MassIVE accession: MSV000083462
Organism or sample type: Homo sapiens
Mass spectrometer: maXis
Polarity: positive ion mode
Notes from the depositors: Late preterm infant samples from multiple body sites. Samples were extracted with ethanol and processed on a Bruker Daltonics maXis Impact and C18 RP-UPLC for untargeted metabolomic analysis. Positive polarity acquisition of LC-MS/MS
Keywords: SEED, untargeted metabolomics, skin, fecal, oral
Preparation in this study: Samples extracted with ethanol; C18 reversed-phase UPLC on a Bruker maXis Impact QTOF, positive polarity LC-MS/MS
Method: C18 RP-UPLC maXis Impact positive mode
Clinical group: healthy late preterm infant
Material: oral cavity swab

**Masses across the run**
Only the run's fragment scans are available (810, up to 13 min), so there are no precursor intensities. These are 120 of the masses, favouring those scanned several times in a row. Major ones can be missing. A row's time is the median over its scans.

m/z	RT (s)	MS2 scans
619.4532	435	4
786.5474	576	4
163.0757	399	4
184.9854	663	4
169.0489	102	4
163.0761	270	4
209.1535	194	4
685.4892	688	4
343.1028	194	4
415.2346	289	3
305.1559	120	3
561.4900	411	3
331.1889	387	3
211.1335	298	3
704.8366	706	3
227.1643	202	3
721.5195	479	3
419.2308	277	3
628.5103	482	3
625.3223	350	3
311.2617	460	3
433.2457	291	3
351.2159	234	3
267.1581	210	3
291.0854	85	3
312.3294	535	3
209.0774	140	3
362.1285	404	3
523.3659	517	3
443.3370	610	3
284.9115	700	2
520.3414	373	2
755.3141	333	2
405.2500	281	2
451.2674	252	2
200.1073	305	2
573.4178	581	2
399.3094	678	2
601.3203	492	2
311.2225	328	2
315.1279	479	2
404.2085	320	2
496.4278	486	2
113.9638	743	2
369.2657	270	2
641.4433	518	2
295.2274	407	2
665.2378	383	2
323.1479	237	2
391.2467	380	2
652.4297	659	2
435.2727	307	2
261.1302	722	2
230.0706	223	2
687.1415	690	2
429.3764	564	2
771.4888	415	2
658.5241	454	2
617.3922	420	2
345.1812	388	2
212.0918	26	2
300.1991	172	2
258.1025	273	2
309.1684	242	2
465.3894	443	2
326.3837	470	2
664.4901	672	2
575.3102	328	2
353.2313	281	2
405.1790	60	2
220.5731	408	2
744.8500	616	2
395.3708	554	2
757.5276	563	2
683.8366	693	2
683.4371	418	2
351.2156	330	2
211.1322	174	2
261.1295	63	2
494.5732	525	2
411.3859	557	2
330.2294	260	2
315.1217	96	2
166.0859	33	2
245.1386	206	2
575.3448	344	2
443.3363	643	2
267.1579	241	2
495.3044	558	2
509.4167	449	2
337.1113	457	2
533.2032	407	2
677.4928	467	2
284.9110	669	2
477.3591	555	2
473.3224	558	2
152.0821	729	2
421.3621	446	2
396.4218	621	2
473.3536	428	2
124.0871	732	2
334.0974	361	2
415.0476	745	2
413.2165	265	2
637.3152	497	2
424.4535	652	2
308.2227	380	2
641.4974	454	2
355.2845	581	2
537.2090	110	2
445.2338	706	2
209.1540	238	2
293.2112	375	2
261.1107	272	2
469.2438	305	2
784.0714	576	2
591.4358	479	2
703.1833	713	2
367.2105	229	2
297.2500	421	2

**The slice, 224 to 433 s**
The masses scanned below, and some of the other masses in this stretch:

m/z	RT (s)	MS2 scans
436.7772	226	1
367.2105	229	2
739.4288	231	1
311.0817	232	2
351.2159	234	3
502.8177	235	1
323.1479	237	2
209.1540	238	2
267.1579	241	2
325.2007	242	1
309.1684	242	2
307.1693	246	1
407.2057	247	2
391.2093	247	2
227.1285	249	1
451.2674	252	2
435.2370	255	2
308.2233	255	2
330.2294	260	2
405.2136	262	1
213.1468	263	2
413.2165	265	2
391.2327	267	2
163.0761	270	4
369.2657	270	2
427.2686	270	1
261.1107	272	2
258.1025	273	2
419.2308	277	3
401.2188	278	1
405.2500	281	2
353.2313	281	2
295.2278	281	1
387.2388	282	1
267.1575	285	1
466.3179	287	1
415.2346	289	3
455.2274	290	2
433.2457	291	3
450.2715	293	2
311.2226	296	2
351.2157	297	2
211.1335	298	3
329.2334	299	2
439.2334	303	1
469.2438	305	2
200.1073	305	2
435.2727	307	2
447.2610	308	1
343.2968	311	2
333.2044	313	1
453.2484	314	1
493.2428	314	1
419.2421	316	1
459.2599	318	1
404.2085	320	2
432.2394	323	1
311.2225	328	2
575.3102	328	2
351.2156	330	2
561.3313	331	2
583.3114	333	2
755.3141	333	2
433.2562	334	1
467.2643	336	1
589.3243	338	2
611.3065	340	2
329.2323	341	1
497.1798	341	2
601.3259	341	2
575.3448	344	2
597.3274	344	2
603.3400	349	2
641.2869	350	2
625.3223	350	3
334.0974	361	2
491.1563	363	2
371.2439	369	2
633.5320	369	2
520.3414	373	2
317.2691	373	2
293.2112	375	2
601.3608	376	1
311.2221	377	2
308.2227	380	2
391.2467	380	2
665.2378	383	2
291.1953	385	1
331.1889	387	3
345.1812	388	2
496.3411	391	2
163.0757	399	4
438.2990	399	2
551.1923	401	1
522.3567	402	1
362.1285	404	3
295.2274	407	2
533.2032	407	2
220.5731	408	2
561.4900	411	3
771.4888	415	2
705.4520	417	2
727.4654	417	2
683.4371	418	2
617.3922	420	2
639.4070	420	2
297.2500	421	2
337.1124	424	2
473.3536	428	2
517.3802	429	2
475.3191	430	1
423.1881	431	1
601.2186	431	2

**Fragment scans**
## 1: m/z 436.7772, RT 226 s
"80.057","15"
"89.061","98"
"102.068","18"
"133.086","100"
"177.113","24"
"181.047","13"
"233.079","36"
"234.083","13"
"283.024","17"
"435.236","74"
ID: Fragments with one fitting formula: 89.061 C4H9O2+. Commonly read as 89.061 (polyethylene glycol unit), though other structures fit.

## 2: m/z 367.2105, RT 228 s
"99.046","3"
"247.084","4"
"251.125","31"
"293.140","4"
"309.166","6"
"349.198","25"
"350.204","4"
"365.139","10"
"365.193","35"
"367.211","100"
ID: Best ion formula, uncertain: C20H31O6+.

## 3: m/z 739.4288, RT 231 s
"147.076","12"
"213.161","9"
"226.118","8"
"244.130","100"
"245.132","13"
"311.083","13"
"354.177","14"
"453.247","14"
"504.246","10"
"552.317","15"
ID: No confident match or formula.

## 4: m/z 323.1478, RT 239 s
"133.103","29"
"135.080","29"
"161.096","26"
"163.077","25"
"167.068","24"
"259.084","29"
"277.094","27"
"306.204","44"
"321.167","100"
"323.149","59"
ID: Best ion formula, uncertain: C15H24NaO6+. This spectrum alone may not be enough to confirm it.
Fragment ions:
- 323.149 precursor
- 167.068 C7H12NaO3+
- 163.077 C10H11O2+
- 135.080 C9H11O+

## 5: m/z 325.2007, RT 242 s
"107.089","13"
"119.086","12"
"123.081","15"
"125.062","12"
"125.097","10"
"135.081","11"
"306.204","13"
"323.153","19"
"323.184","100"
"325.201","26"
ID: Tentative formulas, best first: C18H29O5+, score 0.84. Under C18H29O5+: fragment formulas: 135.081 C9H11O+, 125.097 C8H13O+, 123.081 C8H11O+, 119.086 C9H11+.

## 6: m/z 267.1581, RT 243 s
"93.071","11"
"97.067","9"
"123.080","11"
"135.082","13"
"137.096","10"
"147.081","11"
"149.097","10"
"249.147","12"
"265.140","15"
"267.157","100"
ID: Composition C15H23O4+; not identified further. This scan alone may not settle the call.
Fragment ions:
- 267.157 precursor
- 249.147 C15H21O3+ (loss of H2O)
- 149.097 C10H13O+
- 147.081 C10H11O+
- 137.096 C9H13O+
- 123.080 C8H11O+
- 97.067 C6H9O+
- 93.071 C7H9+

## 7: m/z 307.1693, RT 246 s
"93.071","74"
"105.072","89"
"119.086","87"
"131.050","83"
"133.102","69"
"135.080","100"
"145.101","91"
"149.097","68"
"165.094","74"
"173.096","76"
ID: Composition C21H23O2+; not identified further. This scan alone may not settle the call.
Fragment ions:
- 173.096 C12H13O+
- 149.097 C10H13O+
- 145.101 C11H13+
- 135.080 C9H11O+
- 133.102 C10H13+
- 131.050 C9H7O+
- 119.086 C9H11+
- 93.071 C7H9+

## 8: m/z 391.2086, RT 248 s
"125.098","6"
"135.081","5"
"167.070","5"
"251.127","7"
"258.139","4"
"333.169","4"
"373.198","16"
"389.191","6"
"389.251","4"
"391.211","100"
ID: Best ion formula, uncertain: C20H32NaO6+.
Fragment ions:
- 391.211 precursor
- 373.198 C20H30NaO5+ (loss of H2O)
- 167.070 C9H11O3+
- 135.081 C9H11O+

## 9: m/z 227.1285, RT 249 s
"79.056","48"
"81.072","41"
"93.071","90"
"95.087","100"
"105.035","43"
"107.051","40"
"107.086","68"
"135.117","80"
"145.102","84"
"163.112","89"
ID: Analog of Dihydroactinidiolide (CC1(C)CCCC2(C)OC(=O)C=C12); mass difference +46.0055, +CH2O2. That gives C12H18O4 ([M+H]+). Treat the relationship as a lead only.
Fragment ions:
- 163.112 C11H15O+ (loss of CH2O2 + H2O)
- 145.102 C11H13+
- 135.117 C10H15+ (loss of C2H4O4)
- 107.086 C8H11+
- 107.051 C7H7O+
- 95.087 C7H11+
- 93.071 C7H9+
- 79.056 C6H7+

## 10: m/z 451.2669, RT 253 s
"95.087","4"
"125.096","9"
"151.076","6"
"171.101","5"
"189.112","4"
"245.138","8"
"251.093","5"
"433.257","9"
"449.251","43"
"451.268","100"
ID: Neutral losses: H2O to 433.257. Tentative formulas, best first: C25H39O7+, score 0.88. Under C25H39O7+: peaks explained: 433.257 C25H37O6+, 251.093 C13H15O5+, 245.138 C12H21O5+, 189.112 C9H17O4+, 171.101 C9H15O3+, 151.076 C9H11O2+, 125.096 C8H13O+, 95.087 C7H11+.

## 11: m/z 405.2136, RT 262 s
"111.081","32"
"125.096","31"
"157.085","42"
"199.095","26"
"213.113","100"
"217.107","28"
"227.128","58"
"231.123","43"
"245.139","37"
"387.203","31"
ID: Best ion formula, uncertain: C19H33O9+.
Fragment ions:
- 387.203 C19H31O8+ (loss of H2O)
- 245.139 C12H21O5+
- 231.123 C11H19O5+
- 227.128 C12H19O4+
- 217.107 C10H17O5+
- 213.113 C11H17O4+
- 199.095 C10H15O4+
- 157.085 C8H13O3+
- 125.096 C8H13O+
- 111.081 C7H11O+

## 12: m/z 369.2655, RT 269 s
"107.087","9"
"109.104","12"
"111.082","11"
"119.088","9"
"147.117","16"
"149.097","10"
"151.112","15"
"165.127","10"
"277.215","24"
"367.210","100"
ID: C21H37O5+; most likely C21H36O5 as [M+H]+. No structure assigned. Much of the strong signal is not assigned to this ion.

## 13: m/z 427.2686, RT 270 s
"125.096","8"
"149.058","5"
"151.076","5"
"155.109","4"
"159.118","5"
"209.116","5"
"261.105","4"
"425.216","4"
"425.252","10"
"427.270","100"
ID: Fragments with one fitting formula: 159.118 C12H15+.

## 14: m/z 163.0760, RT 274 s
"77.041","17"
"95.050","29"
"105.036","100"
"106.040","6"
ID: Composition C10H11O2+; not identified further. Much of the strong signal is not assigned to this ion.

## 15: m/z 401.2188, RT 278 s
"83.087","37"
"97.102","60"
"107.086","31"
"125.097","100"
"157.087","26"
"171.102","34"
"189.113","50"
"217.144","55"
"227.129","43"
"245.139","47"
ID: Best ion formula, uncertain: C20H33O8+.
Fragment ions:
- 245.139 C12H21O5+
- 227.129 C12H19O4+
- 217.144 C11H21O4+
- 189.113 C9H17O4+
- 171.102 C9H15O3+
- 157.087 C8H13O3+
- 125.097 C8H13O+
- 107.086 C8H11+
- 97.102 C7H13+
- 83.087 C6H11+

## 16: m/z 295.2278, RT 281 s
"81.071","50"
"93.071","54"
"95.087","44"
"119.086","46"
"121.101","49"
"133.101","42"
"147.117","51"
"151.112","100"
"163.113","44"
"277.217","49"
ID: Composition C18H31O3+; not identified further.
Fragment ions:
- 277.217 C18H29O2+ (loss of H2O)
- 163.113 C11H15O+
- 151.112 C10H15O+
- 147.117 C11H15+
- 133.101 C10H13+
- 121.101 C9H13+
- 119.086 C9H11+
- 95.087 C7H11+
- 93.071 C7H9+
- 81.071 C6H9+

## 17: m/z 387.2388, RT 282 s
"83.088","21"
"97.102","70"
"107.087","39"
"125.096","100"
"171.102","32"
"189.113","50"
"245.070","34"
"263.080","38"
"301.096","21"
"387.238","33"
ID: Best ion formula, uncertain: C20H35O7+. This ion alone may not settle the call.
Fragment ions:
- 387.238 precursor
- 189.113 C9H17O4+
- 171.102 C9H15O3+
- 125.096 C8H13O+
- 107.087 C8H11+
- 97.102 C7H13+

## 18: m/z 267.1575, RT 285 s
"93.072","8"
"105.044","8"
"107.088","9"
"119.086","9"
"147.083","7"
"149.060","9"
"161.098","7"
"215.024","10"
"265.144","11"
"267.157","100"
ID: Composition C15H23O4+; not identified further.

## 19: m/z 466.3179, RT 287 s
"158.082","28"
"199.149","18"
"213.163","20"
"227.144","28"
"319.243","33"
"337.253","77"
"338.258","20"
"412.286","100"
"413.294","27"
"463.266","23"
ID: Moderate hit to glycocholic acid, CC(CCC(=O)NCC(=O)O)C1CCC2C3C(O)CC4CC(O)CCC4(C)C3CC(O)C12C; C26H43NO6 as [M+H]+. The formula is firmer than the structure. Compound class: Lipids and lipid-like molecules / Steroids and steroid derivatives.
Fragment ions:
- 412.286 C26H38NO3+ (loss of 3 H2O)
- 337.253 C24H33O+
- 319.243 C24H31+
- 227.144 C16H19O+
- 213.163 C16H21+
- 199.149 C15H19+
- 158.082 C7H12NO3+

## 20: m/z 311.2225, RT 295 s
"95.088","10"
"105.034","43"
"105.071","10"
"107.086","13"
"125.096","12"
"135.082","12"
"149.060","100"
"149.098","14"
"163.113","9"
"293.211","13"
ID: Best ion formula, uncertain: C18H31O4+.
Fragment ions:
- 293.211 C18H29O3+ (loss of H2O)
- 163.113 C11H15O+
- 149.098 C10H13O+
- 149.060 C9H9O2+
- 135.082 C9H11O+
- 125.096 C8H13O+
- 107.086 C8H11+
- 105.071 C8H9+
- 105.034 C7H5O+

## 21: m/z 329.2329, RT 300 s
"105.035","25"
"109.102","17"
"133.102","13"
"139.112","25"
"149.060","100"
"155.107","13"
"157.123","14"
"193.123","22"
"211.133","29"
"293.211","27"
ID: Tentatively the lipid FA 18:2;O3 (C18H32O5, [M+H]+).
Fragment ions:
- 293.211 C18H29O3+ (loss of 2 H2O)
- 211.133 C12H19O3+
- 157.123 C9H17O2+
- 155.107 C9H15O2+
- 149.060 C9H9O2+
- 139.112 C9H15O+
- 133.102 C10H13+
- 109.102 C8H13+
- 105.035 C7H5O+

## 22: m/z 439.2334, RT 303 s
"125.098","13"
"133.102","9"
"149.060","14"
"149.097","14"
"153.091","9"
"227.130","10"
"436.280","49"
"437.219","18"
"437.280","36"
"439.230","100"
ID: Fragments with one fitting formula: 133.102 C10H13+, 125.098 C8H13O+.

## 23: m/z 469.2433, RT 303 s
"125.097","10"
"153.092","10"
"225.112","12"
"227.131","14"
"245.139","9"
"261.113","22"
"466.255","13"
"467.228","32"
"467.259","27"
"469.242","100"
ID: No confident match or formula.

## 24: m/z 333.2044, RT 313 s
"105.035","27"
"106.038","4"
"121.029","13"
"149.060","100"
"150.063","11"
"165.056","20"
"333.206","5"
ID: Best ion formula, uncertain: C20H29O4+. This scan alone may not settle the call.
Fragment ions:
- 333.206 precursor
- 165.056 C9H9O3+
- 149.060 C9H9O2+
- 121.029 C7H5O2+
- 105.035 C7H5O+

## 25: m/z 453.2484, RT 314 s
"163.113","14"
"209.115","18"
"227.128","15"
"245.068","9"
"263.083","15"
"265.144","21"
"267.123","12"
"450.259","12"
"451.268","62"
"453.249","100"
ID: Best ion formula, uncertain: C24H37O8+. This ion alone may not settle the call.
Fragment ions:
- 453.249 precursor
- 267.123 C14H19O5+
- 265.144 C15H21O4+
- 245.068 C10H13O7+
- 227.128 C12H19O4+
- 163.113 C11H15O+

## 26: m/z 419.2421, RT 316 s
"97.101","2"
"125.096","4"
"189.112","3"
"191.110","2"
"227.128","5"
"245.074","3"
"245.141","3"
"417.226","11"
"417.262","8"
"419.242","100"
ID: Fragments with one fitting formula: 97.101 C7H13+.

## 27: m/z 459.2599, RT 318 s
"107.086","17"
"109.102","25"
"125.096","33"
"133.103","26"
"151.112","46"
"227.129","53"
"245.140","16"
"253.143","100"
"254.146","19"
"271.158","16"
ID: Composition C23H39O9+; not identified further.
Fragment ions:
- 253.143 C14H21O4+
- 245.140 C12H21O5+
- 227.129 C12H19O4+
- 151.112 C10H15O+
- 133.103 C10H13+
- 125.096 C8H13O+
- 109.102 C8H13+
- 107.086 C8H11+

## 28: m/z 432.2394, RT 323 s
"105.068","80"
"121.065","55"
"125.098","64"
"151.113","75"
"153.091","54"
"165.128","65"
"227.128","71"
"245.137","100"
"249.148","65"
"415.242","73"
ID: Composition C24H34NO6+; not identified further. This scan alone may not settle the call.
Fragment ions:
- 249.148 C15H21O3+
- 245.137 C12H21O5+
- 227.128 C12H19O4+
- 165.128 C11H17O+
- 153.091 C9H13O2+
- 151.113 C10H15O+
- 121.065 C8H9O+

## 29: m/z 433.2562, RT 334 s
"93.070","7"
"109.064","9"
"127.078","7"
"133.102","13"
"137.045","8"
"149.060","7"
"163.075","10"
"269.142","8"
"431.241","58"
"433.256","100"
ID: Best ion formula, uncertain: C25H37O6+.

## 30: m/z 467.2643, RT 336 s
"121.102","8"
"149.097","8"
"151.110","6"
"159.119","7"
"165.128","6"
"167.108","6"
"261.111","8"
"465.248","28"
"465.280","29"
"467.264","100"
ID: Fragments with one fitting formula: 121.102 C9H13+.

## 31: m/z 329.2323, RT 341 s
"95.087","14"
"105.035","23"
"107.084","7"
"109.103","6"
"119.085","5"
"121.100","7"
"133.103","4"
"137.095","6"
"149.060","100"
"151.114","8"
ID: Composition C18H33O5+; not identified further. This ion alone may not settle the call.
Fragment ions:
- 151.114 C10H15O+
- 149.060 C9H9O2+
- 137.095 C9H13O+
- 133.103 C10H13+
- 121.100 C9H13+
- 119.085 C9H11+
- 109.103 C8H13+
- 107.084 C8H11+
- 105.035 C7H5O+

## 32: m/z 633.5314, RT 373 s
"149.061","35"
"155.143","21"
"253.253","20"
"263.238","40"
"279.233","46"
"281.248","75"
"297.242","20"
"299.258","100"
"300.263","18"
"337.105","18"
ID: Composition C36H73O8+; not identified further. Class: Fatty Acyls.
Fragment ions:
- 299.258 C18H35O3+
- 297.242 C18H33O3+
- 281.248 C18H33O2+
- 279.233 C18H31O2+
- 263.238 C18H31O+
- 253.253 C17H33O+
- 155.143 C10H19O+
- 149.061 C9H9O2+

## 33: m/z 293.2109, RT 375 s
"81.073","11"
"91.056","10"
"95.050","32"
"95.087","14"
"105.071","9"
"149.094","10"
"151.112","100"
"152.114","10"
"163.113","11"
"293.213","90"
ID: Composition C18H29O3+; not identified further.
Fragment ions:
- 293.213 precursor
- 163.113 C11H15O+
- 151.112 C10H15O+
- 105.071 C8H9+
- 95.087 C7H11+
- 95.050 C6H7O+

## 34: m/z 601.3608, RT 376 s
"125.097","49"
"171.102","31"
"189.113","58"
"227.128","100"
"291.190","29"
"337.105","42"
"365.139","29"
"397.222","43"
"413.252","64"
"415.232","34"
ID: Level 4: C30H45FN8O4 | [M+H]+.
Fragment ions:
- 365.139 C15H18FN6O4+
- 337.105 C13H14FN6O4+
- 171.102 C9H15O3+
- 125.097 C8H13O+

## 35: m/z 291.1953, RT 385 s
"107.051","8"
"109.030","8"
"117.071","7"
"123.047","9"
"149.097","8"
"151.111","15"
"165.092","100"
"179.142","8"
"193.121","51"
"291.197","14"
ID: Composition C18H27O3+; not identified further.
Fragment ions:
- 291.197 precursor
- 193.121 C12H17O2+ (loss of C6H10O)
- 179.142 C12H19O+
- 165.092 C10H13O2+
- 151.111 C10H15O+
- 149.097 C10H13O+
- 117.071 C9H9+
- 109.030 C6H5O2+

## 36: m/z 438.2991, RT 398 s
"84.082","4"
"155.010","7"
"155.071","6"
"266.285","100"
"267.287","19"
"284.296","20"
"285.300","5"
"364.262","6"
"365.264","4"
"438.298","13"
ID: Tentative: LPE O-16:1 (C21H44NO6P, [M+H]+). Double-bond position and branching are not determined. Compound class: ether lysophosphatidylethanolamine.
Fragment ions:
- 438.298 precursor
- 364.262 C18H39NO4P+ (loss of C3H6O2)
- 284.296 C18H38NO+
- 266.285 C18H36N+
- 155.010 C3H8O5P+
- 84.082 C5H10N+

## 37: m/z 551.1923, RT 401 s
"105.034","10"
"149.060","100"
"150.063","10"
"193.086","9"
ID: Composition C30H31O10+; not identified further.
Fragment ions:
- 193.086 C11H13O3+
- 149.060 C9H9O2+
- 105.034 C7H5O+

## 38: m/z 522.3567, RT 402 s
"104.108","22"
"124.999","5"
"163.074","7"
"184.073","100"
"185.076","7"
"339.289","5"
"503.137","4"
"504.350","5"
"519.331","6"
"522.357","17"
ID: Lipid: LPC 18:1 (C26H52NO7P, [M+H]+). Double-bond position and branching are not determined.
Fragment ions:
- 522.357 precursor
- 504.350 C26H51NO6P+ (loss of H2O)
- 339.289 C21H39O3+
- 184.073 C5H15NO4P+
- 163.074 C10H11O2+
- 124.999 C2H6O4P+
- 104.108 C5H14NO+

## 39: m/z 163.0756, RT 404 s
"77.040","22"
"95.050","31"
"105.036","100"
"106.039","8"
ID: Composition C10H11O2+; not identified further. Much of the strong signal is not assigned to this ion.

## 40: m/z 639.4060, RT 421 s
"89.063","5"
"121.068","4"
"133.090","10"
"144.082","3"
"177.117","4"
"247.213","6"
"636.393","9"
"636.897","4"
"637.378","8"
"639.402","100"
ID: Best ion formula, uncertain: C33H60NaO10+. This scan alone may not settle the call.

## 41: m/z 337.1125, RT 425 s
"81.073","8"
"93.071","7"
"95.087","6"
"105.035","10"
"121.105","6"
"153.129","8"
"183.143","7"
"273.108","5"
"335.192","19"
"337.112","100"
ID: Fragments with one fitting formula: 153.129 C10H17O+, 95.087 C7H11+, 93.071 C7H9+.

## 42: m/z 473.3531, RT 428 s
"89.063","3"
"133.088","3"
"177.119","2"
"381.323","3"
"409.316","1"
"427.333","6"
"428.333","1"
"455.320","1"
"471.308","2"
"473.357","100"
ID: Neutral losses: CH3NO to 428.333.

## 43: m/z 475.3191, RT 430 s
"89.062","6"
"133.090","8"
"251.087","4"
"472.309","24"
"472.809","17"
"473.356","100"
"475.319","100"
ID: Best ion formula, uncertain: C27H43N2O5+. This spectrum alone may not be enough to confirm it. Much of the strong signal is not assigned to this ion.

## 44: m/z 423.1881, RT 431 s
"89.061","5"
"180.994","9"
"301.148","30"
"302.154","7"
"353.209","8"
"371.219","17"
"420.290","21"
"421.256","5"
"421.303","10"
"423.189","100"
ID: Fragments with one fitting formula: 89.061 C4H9O2+. Commonly read as 89.061 (polyethylene glycol unit), though other structures fit.

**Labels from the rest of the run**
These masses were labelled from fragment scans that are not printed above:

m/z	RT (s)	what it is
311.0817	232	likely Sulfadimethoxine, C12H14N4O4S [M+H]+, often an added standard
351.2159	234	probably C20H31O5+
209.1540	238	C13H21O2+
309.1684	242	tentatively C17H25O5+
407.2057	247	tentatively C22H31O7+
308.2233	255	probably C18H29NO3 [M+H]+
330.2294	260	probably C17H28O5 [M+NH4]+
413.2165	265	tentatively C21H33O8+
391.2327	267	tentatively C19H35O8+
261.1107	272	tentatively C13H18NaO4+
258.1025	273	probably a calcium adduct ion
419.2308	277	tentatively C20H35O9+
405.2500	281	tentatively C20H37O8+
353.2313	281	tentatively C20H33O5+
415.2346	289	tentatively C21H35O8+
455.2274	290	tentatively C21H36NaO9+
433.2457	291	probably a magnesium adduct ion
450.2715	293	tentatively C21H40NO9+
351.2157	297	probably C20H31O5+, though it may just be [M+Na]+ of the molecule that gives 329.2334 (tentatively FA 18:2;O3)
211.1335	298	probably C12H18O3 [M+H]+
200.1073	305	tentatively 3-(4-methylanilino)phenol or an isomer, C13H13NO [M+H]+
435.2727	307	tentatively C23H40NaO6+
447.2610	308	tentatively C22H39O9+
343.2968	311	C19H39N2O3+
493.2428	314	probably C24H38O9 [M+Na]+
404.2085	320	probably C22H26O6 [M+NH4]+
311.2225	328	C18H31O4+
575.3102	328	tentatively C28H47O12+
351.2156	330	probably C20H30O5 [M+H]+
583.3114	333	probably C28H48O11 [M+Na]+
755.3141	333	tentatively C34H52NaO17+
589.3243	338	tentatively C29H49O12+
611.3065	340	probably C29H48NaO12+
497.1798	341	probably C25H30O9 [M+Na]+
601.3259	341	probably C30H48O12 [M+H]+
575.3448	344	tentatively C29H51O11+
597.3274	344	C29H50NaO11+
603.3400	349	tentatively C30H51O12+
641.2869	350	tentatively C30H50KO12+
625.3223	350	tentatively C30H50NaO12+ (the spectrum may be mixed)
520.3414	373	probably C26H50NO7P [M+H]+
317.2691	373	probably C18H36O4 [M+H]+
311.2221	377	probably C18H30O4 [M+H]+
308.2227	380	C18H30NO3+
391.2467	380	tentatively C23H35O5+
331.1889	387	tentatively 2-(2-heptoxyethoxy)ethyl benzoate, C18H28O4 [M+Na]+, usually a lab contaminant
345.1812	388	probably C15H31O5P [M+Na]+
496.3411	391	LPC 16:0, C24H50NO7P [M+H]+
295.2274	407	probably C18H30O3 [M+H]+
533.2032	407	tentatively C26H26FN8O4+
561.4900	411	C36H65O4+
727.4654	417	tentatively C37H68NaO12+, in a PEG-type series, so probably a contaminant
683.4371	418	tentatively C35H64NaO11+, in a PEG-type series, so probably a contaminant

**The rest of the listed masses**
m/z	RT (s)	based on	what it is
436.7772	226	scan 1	unknown
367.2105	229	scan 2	tentatively C20H31O6+
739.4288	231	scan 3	unknown
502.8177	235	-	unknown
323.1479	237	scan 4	tentatively C15H24NaO6+
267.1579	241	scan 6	probably C15H23O4+
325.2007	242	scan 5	unknown
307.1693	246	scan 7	probably C21H23O2+
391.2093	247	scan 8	tentatively C20H32NaO6+
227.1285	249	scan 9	probably C12H18O4 [M+H]+
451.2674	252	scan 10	unknown
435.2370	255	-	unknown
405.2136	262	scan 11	tentatively C19H33O9+
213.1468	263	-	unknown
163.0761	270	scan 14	probably C10H11O2+ (the spectrum may be mixed)
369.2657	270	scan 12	probably C21H36O5 [M+H]+ (the spectrum may be mixed)
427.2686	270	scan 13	unknown
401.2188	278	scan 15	tentatively C20H33O8+
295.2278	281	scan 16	C18H31O3+
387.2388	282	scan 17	tentatively C20H35O7+
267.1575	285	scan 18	probably C15H23O4+
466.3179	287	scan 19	tentatively glycocholic acid or an isomer, C26H43NO6 [M+H]+
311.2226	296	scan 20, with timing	probably [M+H-H2O]+ of the molecule that gives 329.2334 (tentatively FA 18:2;O3)
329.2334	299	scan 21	tentatively FA 18:2;O3, C18H32O5 [M+H]+
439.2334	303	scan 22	unknown
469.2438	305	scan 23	unknown
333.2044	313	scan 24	tentatively C20H29O4+
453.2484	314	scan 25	tentatively C24H37O8+
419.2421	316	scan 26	unknown
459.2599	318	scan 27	C23H39O9+
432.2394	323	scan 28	probably C24H34NO6+
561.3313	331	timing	probably [M+H]+ of the molecule that gives 583.3114 (C28H48O11)
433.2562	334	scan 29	tentatively C25H37O6+
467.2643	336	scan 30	unknown
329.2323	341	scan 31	probably C18H33O5+
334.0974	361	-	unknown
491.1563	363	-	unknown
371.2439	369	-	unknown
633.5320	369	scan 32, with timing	probably [2M+H]+ of the molecule that gives 317.2691 (C18H36O4)
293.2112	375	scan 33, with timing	probably [M+H-H2O]+ of the molecule that gives 311.2221 (C18H30O4)
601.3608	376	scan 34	probably C30H45FN8O4 [M+H]+
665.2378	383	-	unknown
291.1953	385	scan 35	C18H27O3+
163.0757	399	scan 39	probably C10H11O2+ (the spectrum may be mixed)
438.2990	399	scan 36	tentatively LPE O-16:1 or an isomer, C21H44NO6P [M+H]+
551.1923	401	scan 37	C30H31O10+
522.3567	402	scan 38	LPC 18:1, C26H52NO7P [M+H]+
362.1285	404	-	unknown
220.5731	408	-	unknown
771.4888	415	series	likely an ethoxylated polymer, one of a series 44.026 Da apart in neutral mass
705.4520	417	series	likely an ethoxylated polymer, one of a series 44.026 Da apart in neutral mass
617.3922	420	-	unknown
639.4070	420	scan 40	tentatively C33H60NaO10+
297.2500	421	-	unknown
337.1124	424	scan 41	unknown
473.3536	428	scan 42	unknown
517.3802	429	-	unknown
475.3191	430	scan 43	tentatively C27H43N2O5+ (the spectrum may be mixed)
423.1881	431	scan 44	unknown
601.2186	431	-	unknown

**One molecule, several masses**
- At 299 s, 2 masses probably come from one molecule, tentatively FA 18:2;O3 (C18H32O5): 329.2334 [M+H]+ and 311.2226 [M+H-H2O]+.
- At 333 s, 2 masses probably come from one molecule, C28H48O11: 583.3114 [M+Na]+ and 561.3313 [M+H]+.
- At 373 s, 2 masses probably come from one molecule, C18H36O4: 317.2691 [M+H]+ and 633.5320 [2M+H]+.
- At 377 s, 2 masses probably come from one molecule, C18H30O4: 311.2221 [M+H]+ and 293.2112 [M+H-H2O]+.